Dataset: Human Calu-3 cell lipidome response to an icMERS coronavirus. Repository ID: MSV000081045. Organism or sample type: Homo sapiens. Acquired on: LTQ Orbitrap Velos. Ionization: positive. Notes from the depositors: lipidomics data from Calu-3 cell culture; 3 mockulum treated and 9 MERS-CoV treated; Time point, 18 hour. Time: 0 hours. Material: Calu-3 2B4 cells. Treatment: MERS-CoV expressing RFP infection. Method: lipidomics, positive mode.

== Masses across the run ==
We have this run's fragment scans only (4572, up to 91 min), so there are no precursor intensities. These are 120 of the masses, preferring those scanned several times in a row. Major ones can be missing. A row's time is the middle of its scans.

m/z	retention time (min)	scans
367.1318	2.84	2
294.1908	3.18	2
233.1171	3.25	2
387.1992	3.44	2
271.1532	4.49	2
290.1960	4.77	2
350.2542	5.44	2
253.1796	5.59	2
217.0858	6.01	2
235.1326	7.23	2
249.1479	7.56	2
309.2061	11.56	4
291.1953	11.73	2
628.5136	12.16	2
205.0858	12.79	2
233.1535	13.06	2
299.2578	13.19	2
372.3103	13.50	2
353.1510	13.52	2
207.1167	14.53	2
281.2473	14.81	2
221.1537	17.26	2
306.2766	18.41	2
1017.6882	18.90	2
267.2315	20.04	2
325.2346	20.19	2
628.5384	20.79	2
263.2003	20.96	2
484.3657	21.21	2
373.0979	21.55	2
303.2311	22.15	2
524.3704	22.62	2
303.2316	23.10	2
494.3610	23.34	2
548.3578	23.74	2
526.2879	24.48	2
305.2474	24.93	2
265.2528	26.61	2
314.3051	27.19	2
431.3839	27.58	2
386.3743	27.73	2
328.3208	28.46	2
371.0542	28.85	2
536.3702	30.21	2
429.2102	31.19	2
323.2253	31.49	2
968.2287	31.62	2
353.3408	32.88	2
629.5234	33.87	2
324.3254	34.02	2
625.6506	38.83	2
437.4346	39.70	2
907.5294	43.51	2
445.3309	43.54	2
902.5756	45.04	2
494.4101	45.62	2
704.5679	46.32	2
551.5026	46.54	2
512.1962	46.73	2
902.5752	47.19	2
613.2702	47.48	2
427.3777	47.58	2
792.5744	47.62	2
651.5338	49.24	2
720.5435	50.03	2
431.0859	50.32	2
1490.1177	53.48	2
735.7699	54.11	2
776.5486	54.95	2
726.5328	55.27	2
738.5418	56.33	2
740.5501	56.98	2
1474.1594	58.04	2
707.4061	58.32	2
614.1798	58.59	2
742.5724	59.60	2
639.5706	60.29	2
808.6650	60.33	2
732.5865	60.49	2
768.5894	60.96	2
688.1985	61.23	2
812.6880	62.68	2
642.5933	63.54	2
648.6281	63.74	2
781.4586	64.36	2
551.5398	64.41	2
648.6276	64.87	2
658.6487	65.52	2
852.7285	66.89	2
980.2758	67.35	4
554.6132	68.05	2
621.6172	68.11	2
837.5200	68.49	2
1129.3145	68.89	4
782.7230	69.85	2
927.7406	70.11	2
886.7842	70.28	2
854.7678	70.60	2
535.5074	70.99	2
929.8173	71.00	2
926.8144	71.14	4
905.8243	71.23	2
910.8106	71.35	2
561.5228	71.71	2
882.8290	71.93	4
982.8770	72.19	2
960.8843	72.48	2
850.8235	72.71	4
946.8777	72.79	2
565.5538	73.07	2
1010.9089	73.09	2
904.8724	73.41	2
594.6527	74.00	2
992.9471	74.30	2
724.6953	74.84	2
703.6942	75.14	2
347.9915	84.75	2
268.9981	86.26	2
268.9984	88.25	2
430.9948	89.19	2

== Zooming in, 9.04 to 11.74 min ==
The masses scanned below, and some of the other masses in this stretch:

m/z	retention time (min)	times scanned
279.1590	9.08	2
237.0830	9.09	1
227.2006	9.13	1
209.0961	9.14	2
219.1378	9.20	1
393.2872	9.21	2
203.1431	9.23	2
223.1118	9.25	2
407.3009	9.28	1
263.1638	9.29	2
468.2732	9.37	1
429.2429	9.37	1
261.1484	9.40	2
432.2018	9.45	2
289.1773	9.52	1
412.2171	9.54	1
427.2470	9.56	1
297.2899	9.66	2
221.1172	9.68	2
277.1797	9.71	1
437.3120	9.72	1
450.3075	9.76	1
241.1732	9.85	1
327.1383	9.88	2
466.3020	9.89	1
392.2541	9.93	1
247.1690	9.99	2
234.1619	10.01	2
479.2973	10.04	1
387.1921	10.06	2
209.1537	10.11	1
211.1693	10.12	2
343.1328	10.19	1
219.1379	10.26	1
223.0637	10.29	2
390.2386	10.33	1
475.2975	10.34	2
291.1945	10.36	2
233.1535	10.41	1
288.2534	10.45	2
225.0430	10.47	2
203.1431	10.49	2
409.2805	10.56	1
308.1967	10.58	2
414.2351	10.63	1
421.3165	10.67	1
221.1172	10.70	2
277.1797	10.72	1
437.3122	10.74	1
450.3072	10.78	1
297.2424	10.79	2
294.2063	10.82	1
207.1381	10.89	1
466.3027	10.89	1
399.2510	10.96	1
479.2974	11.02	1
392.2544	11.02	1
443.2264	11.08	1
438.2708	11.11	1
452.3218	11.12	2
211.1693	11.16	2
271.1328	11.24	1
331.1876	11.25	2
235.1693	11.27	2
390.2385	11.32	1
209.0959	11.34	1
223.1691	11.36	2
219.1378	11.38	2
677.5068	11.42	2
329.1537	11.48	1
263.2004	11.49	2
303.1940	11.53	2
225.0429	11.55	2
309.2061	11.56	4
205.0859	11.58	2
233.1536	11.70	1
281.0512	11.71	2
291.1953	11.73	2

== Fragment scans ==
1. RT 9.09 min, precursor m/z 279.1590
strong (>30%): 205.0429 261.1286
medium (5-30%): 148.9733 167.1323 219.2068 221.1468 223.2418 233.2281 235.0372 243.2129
Composition C16H23O4+; not identified further. This scan alone may not settle the call. Much of the strong signal is not assigned to this ion.

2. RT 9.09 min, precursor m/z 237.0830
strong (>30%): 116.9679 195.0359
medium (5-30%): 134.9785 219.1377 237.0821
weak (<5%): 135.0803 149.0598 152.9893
Reads as inorganic or metal-containing ion.

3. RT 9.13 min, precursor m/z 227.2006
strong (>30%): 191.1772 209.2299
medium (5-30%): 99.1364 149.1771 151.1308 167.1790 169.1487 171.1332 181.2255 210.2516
Tentative composition C14H27O2+. This scan alone may not settle the call. Much of the strong signal is not assigned to this ion.

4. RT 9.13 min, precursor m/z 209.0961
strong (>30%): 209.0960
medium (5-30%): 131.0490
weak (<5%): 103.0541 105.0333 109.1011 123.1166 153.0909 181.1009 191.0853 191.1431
Likely formula C15H12O ([M+H]+, ion C15H13O+). Class: Linear 1,3-diarylpropanoids.
Structure candidates for C15H12O [M+H]+, most likely first: Chalcone, O=C(C=Cc1ccccc1)c1ccccc1, p=48%; other, p=52%
Peak formulas, by exact mass: 103.0541 C8H7+ (loss of C7H6O); 105.0333 C7H5O+ (loss of C8H8); 131.0490 C9H7O+ (loss of C6H6); 181.1009 C14H13+ (loss of CO); 191.0853 C15H11+ (loss of H2O); 209.0960 precursor

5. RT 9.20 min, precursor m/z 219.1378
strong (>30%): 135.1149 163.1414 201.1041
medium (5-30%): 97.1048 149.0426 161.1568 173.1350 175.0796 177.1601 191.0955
Composition C14H19O2+; not identified further. This scan alone may not settle the call. Much of the strong signal is not assigned to this ion.

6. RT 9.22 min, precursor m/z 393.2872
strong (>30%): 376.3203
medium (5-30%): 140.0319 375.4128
Tentative composition C21H37N4O3+. This scan alone may not settle the call. Much of the strong signal is not assigned to this ion.

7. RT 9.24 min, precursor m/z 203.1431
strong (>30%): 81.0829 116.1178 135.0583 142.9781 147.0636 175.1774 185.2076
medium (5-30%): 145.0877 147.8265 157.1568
Composition C14H19O+; not identified further. This scan alone may not settle the call. Much of the strong signal is not assigned to this ion.

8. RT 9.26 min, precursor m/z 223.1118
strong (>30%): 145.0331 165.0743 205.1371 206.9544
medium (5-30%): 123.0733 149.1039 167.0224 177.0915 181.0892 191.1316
Composition C16H15O+; not identified further. This scan alone may not settle the call. Much of the strong signal is not assigned to this ion.

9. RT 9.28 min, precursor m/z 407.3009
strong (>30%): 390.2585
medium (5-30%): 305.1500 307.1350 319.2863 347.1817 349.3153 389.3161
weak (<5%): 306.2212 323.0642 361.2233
Tentative composition C22H39N4O3+. This scan alone may not settle the call. Much of the strong signal is not assigned to this ion.

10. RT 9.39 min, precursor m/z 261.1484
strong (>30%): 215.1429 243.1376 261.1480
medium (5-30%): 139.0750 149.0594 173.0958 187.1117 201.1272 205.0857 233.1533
Level 3: related to the [M+H-H2O]+ ion of parthenolide, C=C1C(=O)OC2C1CCC(C)=CCCC1(C)OC21, with +CH2O (+30.0106 Da). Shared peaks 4, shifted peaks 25. That gives C16H21O3+. Treat the relationship as a lead only.
Peak formulas, by exact mass: 149.0594 C9H9O2+ (loss of C7H12O); 173.0958 C12H13O+ (loss of C4H8O2); 187.1117 C13H15O+ (loss of C3H6O2); 201.1272 C14H17O+ (loss of C2H4O2); 205.0857 C12H13O3+ (loss of C4H8); 215.1429 C15H19O+ (loss of CH2O2); 233.1533 C15H21O2+ (loss of CO); 243.1376 C16H19O2+ (loss of H2O); 261.1480 precursor

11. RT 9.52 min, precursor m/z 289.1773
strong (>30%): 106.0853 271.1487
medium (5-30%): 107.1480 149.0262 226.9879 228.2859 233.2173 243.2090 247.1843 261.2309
Tentative composition C16H26NaO3+. This ion alone may not settle the call.

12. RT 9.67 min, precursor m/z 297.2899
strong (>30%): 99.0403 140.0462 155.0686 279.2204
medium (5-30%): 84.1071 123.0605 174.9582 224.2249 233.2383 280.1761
Composition C18H37N2O+; not identified further. This scan alone may not settle the call. Much of the strong signal is not assigned to this ion.

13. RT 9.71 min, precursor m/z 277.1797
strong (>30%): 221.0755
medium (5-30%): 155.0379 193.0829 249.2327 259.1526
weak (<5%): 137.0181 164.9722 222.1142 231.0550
Composition C17H25O3+; not identified further. This scan alone may not settle the call. Much of the strong signal is not assigned to this ion.

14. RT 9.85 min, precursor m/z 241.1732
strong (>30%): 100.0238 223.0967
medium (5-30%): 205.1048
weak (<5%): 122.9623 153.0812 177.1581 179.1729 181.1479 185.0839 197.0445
Composition C13H25N2S+; not identified further. This scan alone may not settle the call. Much of the strong signal is not assigned to this ion.

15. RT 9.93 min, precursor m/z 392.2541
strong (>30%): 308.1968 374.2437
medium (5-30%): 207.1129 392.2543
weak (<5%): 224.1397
Likely formula C21H33N3O4 ([M+H]+, ion C21H34N3O4+). Class: Benzene and substituted derivatives.
Structure candidates for C21H33N3O4 [M+H]+, most likely first: CC(C)(C)C(=O)Nc1cc(NC(=O)C(C)(C)C)c(O)c(NC(=O)C(C)(C)C)c1 (in silico), p=4%; CC(C)CC(=O)Nc1cc(NC(=O)CC(C)C)c(O)c(NC(=O)CC(C)C)c1 (in silico), p=4%; CCCCC(=O)Nc1cc(NC(=O)CCCC)c(O)c(NC(=O)CCCC)c1 (in silico), p=3%; other, p=89%
Peak formulas, by exact mass: 207.1129 C11H15N2O2+ (loss of C10H19NO2); 308.1968 C16H26N3O3+ (loss of C5H8O); 374.2437 C21H32N3O3+ (loss of H2O); 392.2543 precursor

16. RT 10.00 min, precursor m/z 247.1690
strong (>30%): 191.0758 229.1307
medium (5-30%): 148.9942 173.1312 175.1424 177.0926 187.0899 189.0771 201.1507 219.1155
Composition C16H23O2+; not identified further. This scan alone may not settle the call. Much of the strong signal is not assigned to this ion.

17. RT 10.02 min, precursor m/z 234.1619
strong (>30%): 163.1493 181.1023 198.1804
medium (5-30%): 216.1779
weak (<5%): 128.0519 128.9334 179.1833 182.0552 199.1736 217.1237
Tentative composition C12H25ClNO+. This scan alone may not settle the call. Much of the strong signal is not assigned to this ion.

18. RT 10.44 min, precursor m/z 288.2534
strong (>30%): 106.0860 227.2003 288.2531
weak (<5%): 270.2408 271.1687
Likely Lauryl diethanolamide, CCCCCCCCCCCC(=O)N(CCO)CCO or a close isomer (C16H33NO3, [M+H]+). Class: Fatty Acyls.
Structure candidates for C16H33NO3 [M+H]+, most likely first: Lauryl diethanolamide, CCCCCCCCCCCC(=O)N(CCO)CCO, p=45%; other, p=55%
Peak formulas, by exact mass: 106.0860 C4H12NO2+ (loss of C12H22O); 227.2003 C14H27O2+ (loss of C2H7NO); 288.2531 precursor

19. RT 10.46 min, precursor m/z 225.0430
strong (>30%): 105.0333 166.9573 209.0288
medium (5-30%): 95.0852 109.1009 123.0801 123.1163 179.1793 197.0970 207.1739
No confident formula. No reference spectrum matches.

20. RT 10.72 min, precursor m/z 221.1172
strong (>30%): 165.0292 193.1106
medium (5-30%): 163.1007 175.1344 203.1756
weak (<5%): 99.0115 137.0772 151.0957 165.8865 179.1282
Composition C13H17O3+; not identified further. This scan alone may not settle the call. Much of the strong signal is not assigned to this ion.

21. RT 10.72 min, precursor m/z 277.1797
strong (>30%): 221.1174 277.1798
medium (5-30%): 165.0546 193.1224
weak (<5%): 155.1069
Composition C17H25O3+; not identified further.
Peak formulas, by exact mass: 165.0546 C9H9O3+ (loss of C8H16); 193.1224 C12H17O2+ (loss of C5H8O); 221.1174 C13H17O3+ (loss of C4H8); 277.1798 precursor

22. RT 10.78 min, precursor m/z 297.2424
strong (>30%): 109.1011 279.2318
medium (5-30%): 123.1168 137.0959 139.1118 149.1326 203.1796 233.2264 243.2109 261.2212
Likely formula C18H32O3 ([M+H]+, ion C18H33O3+).
Peak formulas, by exact mass: 109.1011 C8H13+ (loss of C10H20O3); 123.1168 C9H15+ (loss of C9H18O3); 137.0959 C9H13O+ (loss of C9H20O2); 139.1118 C9H15O+ (loss of C9H18O2); 149.1326 C11H17+ (loss of C7H16O3); 203.1796 C15H23+; 233.2264 C17H29+ (loss of CH2O2 + H2O); 243.2109 C18H27+ (loss of 3 H2O); 261.2212 C18H29O+ (loss of 2 H2O); 279.2318 C18H31O2+ (loss of H2O)

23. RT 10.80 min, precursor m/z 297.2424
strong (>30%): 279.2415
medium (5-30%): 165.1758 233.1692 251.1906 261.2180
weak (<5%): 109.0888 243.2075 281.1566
Composition C18H33O3+; not identified further. This scan alone may not settle the call. Much of the strong signal is not assigned to this ion.

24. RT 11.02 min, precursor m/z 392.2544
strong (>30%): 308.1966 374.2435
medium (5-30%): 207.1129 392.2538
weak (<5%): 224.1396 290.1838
Likely formula C21H33N3O4 ([M+H]+, ion C21H34N3O4+). Class: Benzene and substituted derivatives.
Structure candidates for C21H33N3O4 [M+H]+, most likely first: CC(C)(C)C(=O)Nc1cc(NC(=O)C(C)(C)C)c(O)c(NC(=O)C(C)(C)C)c1 (in silico), p=4%; CC(C)CC(=O)Nc1cc(NC(=O)CC(C)C)c(O)c(NC(=O)CC(C)C)c1 (in silico), p=4%; CCCCC(=O)Nc1cc(NC(=O)CCCC)c(O)c(NC(=O)CCCC)c1 (in silico), p=3%; other, p=89%
Peak formulas, by exact mass: 207.1129 C11H15N2O2+ (loss of C10H19NO2); 308.1966 C16H26N3O3+ (loss of C5H8O); 374.2435 C21H32N3O3+ (loss of H2O); 392.2538 precursor

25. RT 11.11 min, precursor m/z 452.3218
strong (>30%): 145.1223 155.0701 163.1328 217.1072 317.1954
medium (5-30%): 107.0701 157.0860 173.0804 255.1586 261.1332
[M+NH4]+ of C22H42O8, probably Bis[2-(2-butoxyethoxy)ethyl] hexandioate, CCCCOCCOCCOC(=O)CCCCC(=O)OCCOCCOCCCC.
Structure candidates for C22H42O8 [M+NH4]+, most likely first: Bis[2-(2-butoxyethoxy)ethyl] hexandioate, CCCCOCCOCCOC(=O)CCCCC(=O)OCCOCCOCCCC, p=72%; bis[2-[2-(2-methylpropoxy)ethoxy]ethyl] hexanedioate, CC(C)COCCOCCOC(=O)CCCCC(=O)OCCOCCOCC(C)C, p=7%; bis[2-(2-butoxyethoxy)ethyl] 3-methylpentanedioate, CCCCOCCOCCOC(=O)CC(C)CC(=O)OCCOCCOCCCC, p=3%; other, p=18%
Peak formulas, by exact mass: 107.0701 C4H11O3+; 145.1223 C8H17O2+ (*CCOCCOCCCC); 155.0701 C8H11O3+; 157.0860 C8H13O3+; 163.1328 C8H19O3+ (*OCCOCCOCCCC); 173.0804 C8H13O4+; 217.1072 C10H17O5+

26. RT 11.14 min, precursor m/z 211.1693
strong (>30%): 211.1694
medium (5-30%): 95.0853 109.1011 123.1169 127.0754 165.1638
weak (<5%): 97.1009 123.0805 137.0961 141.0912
Likely formula C13H22O2 ([M+H]+, ion C13H23O2+).
Structure candidates for C13H22O2 [M+H]+, most likely first: 2-heptyl-3,4-dimethyl-2H-furan-5-one, CCCCCCCC1OC(=O)C(C)=C1C, p=17%; 5-methyl-3-(5-methylheptyl)furan-2(5H)-one, CCC(C)CCCCC1=CC(C)OC1=O, p=4%; 3-nonylideneoxolan-2-one, CCCCCCCCC=C1CCOC1=O, p=3%; other, p=76%
Peak formulas, by exact mass: 95.0853 C7H11+ (loss of C6H12O2); 97.1009 C7H13+ (loss of C6H10O2); 109.1011 C8H13+ (loss of C5H10O2); 123.0805 C8H11O+ (loss of C5H12O); 123.1169 C9H15+ (loss of C4H8O2); 127.0754 C7H11O2+ (loss of C6H12); 137.0961 C9H13O+ (loss of C4H10O); 141.0912 C8H13O2+ (loss of C5H10); 165.1638 C12H21+ (loss of CH2O2); 211.1694 precursor

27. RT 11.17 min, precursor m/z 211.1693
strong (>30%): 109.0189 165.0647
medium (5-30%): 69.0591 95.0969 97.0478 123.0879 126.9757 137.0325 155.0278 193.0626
Composition C13H23O2+; not identified further. This scan alone may not settle the call. Much of the strong signal is not assigned to this ion.

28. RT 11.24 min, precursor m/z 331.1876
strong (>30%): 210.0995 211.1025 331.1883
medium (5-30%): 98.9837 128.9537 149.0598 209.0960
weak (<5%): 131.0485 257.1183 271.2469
Tentative composition C18H28NaO4+. This ion alone may not settle the call.

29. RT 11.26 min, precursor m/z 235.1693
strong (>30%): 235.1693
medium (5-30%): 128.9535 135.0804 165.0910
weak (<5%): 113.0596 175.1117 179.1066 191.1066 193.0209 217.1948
Likely formula C15H22O2 ([M+H]+, ion C15H23O2+).
Peak formulas, by exact mass: 113.0596 C6H9O2+ (loss of C9H14); 135.0804 C9H11O+ (loss of C6H12O); 165.0910 C10H13O2+ (loss of C5H10); 175.1117 C12H15O+ (loss of C3H8O); 179.1066 C11H15O2+ (loss of C4H8); 191.1066 C12H15O2+ (loss of C3H8); 235.1693 precursor

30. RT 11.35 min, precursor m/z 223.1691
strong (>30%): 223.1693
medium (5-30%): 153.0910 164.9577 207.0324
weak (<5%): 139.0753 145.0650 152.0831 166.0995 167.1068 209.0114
Reads as siloxane background ion.

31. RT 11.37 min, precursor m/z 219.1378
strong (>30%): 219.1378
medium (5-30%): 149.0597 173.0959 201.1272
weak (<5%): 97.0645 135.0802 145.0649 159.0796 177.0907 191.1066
Composition C14H19O2+; not identified further.
Peak formulas, by exact mass: 97.0645 C6H9O+ (loss of C8H10O); 135.0802 C9H11O+ (loss of C5H8O); 145.0649 C10H9O+ (loss of C4H10O); 149.0597 C9H9O2+ (loss of C5H10); 159.0796 C11H11O+ (loss of C3H8O); 173.0959 C12H13O+ (loss of C2H6O); 177.0907 C11H13O2+ (loss of C3H6); 191.1066 C12H15O2+ (loss of C2H4); 201.1272 C14H17O+ (loss of H2O); 219.1378 precursor

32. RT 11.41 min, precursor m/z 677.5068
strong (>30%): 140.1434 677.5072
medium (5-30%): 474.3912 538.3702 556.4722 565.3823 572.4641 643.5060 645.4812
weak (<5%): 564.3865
Losses from the precursor: CH4O to 645.4812. By mass alone: 140.1434 C9H18N+. Tentative formulas, best first: C37H70N2NaO7+, score 0.21. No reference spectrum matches.

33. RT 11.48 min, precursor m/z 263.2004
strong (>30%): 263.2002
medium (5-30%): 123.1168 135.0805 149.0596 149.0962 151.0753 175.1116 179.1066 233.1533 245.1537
Tentative composition C17H27O2+.
Peak formulas, by exact mass: 123.1168 C9H15+ (loss of C8H12O2); 135.0805 C9H11O+ (loss of C8H16O); 149.0596 C9H9O2+ (loss of C8H18); 149.0962 C10H13O+ (loss of C7H14O); 151.0753 C9H11O2+ (loss of C8H16); 175.1116 C12H15O+ (loss of C5H12O); 179.1066 C11H15O2+ (loss of C6H12); 233.1533 C15H21O2+ (loss of C2H6); 263.2002 precursor

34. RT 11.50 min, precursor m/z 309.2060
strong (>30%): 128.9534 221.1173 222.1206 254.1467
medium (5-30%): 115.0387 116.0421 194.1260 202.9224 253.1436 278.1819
Composition C18H29O4+; not identified further. This scan alone may not settle the call. Much of the strong signal is not assigned to this ion.

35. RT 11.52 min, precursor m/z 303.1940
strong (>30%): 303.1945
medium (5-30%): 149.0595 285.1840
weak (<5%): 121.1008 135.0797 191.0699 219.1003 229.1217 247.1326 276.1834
Tentative composition C19H27O3+.
Peak formulas, by exact mass: 121.1008 C9H13+ (loss of C10H14O3); 135.0797 C9H11O+ (loss of C10H16O2); 149.0595 C9H9O2+ (loss of C10H18O); 191.0699 C11H11O3+ (loss of C8H16); 229.1217 C15H17O2+ (loss of C4H10O); 247.1326 C15H19O3+ (loss of C4H8); 285.1840 C19H25O2+ (loss of H2O); 303.1945 precursor

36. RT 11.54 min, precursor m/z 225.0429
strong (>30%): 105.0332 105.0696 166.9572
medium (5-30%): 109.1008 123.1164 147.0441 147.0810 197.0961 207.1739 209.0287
By mass alone: 105.0696 C8H9+. No confident formula. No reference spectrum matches.

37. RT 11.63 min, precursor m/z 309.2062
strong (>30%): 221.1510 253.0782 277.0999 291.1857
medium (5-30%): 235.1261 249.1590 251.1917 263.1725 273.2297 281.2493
Composition C18H29O4+; not identified further. This scan alone may not settle the call. Much of the strong signal is not assigned to this ion.

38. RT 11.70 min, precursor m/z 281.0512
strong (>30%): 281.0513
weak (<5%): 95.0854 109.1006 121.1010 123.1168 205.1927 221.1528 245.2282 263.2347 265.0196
No confident formula. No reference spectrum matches.

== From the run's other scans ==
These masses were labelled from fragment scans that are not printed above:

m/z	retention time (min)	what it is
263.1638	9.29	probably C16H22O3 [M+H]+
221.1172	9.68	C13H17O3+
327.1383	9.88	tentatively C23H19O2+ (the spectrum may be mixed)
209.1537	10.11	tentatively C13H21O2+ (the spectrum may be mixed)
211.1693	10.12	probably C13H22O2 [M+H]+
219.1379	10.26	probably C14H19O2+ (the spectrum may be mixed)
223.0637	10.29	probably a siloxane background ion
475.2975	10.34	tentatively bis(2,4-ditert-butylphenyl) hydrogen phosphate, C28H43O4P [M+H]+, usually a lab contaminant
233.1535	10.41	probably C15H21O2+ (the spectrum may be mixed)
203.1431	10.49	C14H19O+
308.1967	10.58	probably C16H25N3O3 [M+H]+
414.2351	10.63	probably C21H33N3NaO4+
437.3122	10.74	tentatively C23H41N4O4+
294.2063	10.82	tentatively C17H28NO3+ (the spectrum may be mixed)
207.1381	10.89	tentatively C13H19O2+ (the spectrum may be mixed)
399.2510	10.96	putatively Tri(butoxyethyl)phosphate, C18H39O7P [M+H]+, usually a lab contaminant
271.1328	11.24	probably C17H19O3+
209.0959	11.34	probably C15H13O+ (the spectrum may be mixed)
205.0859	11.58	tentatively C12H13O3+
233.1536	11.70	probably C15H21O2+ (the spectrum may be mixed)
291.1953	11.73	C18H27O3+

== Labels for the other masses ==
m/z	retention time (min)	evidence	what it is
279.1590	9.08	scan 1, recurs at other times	probably C16H23O4+ (the spectrum may be mixed) (perhaps background, or a peak's tail)
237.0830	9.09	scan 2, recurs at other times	probably an inorganic or metal-containing ion (perhaps background, or a peak's tail)
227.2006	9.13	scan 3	tentatively C14H27O2+ (the spectrum may be mixed)
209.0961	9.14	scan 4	probably C15H12O [M+H]+
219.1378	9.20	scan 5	probably C14H19O2+ (the spectrum may be mixed)
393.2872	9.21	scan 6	tentatively C21H37N4O3+ (the spectrum may be mixed)
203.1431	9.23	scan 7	probably C14H19O+ (the spectrum may be mixed)
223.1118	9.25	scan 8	probably C16H15O+ (the spectrum may be mixed)
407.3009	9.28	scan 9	tentatively C22H39N4O3+ (the spectrum may be mixed)
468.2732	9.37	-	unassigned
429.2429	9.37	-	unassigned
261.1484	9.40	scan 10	C16H21O3+
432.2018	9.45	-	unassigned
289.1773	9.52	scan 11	tentatively C16H26NaO3+
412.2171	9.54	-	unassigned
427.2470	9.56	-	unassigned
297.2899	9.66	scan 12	probably C18H37N2O+ (the spectrum may be mixed)
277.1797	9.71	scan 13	probably C17H25O3+ (the spectrum may be mixed)
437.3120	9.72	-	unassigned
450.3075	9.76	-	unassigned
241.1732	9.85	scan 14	probably C13H25N2S+ (the spectrum may be mixed)
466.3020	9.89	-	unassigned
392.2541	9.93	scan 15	probably C21H33N3O4 [M+H]+
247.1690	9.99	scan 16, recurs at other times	probably C16H23O2+ (the spectrum may be mixed) (perhaps background, or a peak's tail)
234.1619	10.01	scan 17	tentatively C12H25ClNO+ (the spectrum may be mixed)
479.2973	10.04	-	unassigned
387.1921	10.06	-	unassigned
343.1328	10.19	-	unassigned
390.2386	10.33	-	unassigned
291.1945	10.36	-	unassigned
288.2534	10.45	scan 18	likely Lauryl diethanolamide or an isomer, C16H33NO3 [M+H]+, usually a lab contaminant
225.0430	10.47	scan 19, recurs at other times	unassigned (perhaps background, or a peak's tail)
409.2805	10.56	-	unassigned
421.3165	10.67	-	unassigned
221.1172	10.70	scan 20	probably C13H17O3+ (the spectrum may be mixed)
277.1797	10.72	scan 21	C17H25O3+
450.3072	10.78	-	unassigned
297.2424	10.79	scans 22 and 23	probably C18H32O3 [M+H]+
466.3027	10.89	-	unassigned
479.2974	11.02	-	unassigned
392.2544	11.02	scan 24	probably C21H33N3O4 [M+H]+
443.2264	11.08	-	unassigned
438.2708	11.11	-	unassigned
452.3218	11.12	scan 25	likely Bis[2-(2-butoxyethoxy)ethyl] hexandioate, C22H42O8 [M+NH4]+, usually a lab contaminant
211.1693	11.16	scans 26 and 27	probably C13H22O2 [M+H]+
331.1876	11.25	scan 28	tentatively C18H28NaO4+
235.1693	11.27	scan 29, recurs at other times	probably C15H22O2 [M+H]+ (perhaps background, or a peak's tail)
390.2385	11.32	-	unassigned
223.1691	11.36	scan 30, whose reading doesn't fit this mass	unassigned
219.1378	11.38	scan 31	C14H19O2+
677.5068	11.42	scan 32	unassigned
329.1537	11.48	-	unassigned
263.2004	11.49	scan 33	tentatively C17H27O2+
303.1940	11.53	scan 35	tentatively C19H27O3+
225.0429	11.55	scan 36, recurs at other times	unassigned (perhaps background, or a peak's tail)
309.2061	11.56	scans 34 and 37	probably C18H29O4+ (the spectrum may be mixed)
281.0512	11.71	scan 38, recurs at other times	unassigned (perhaps background, or a peak's tail)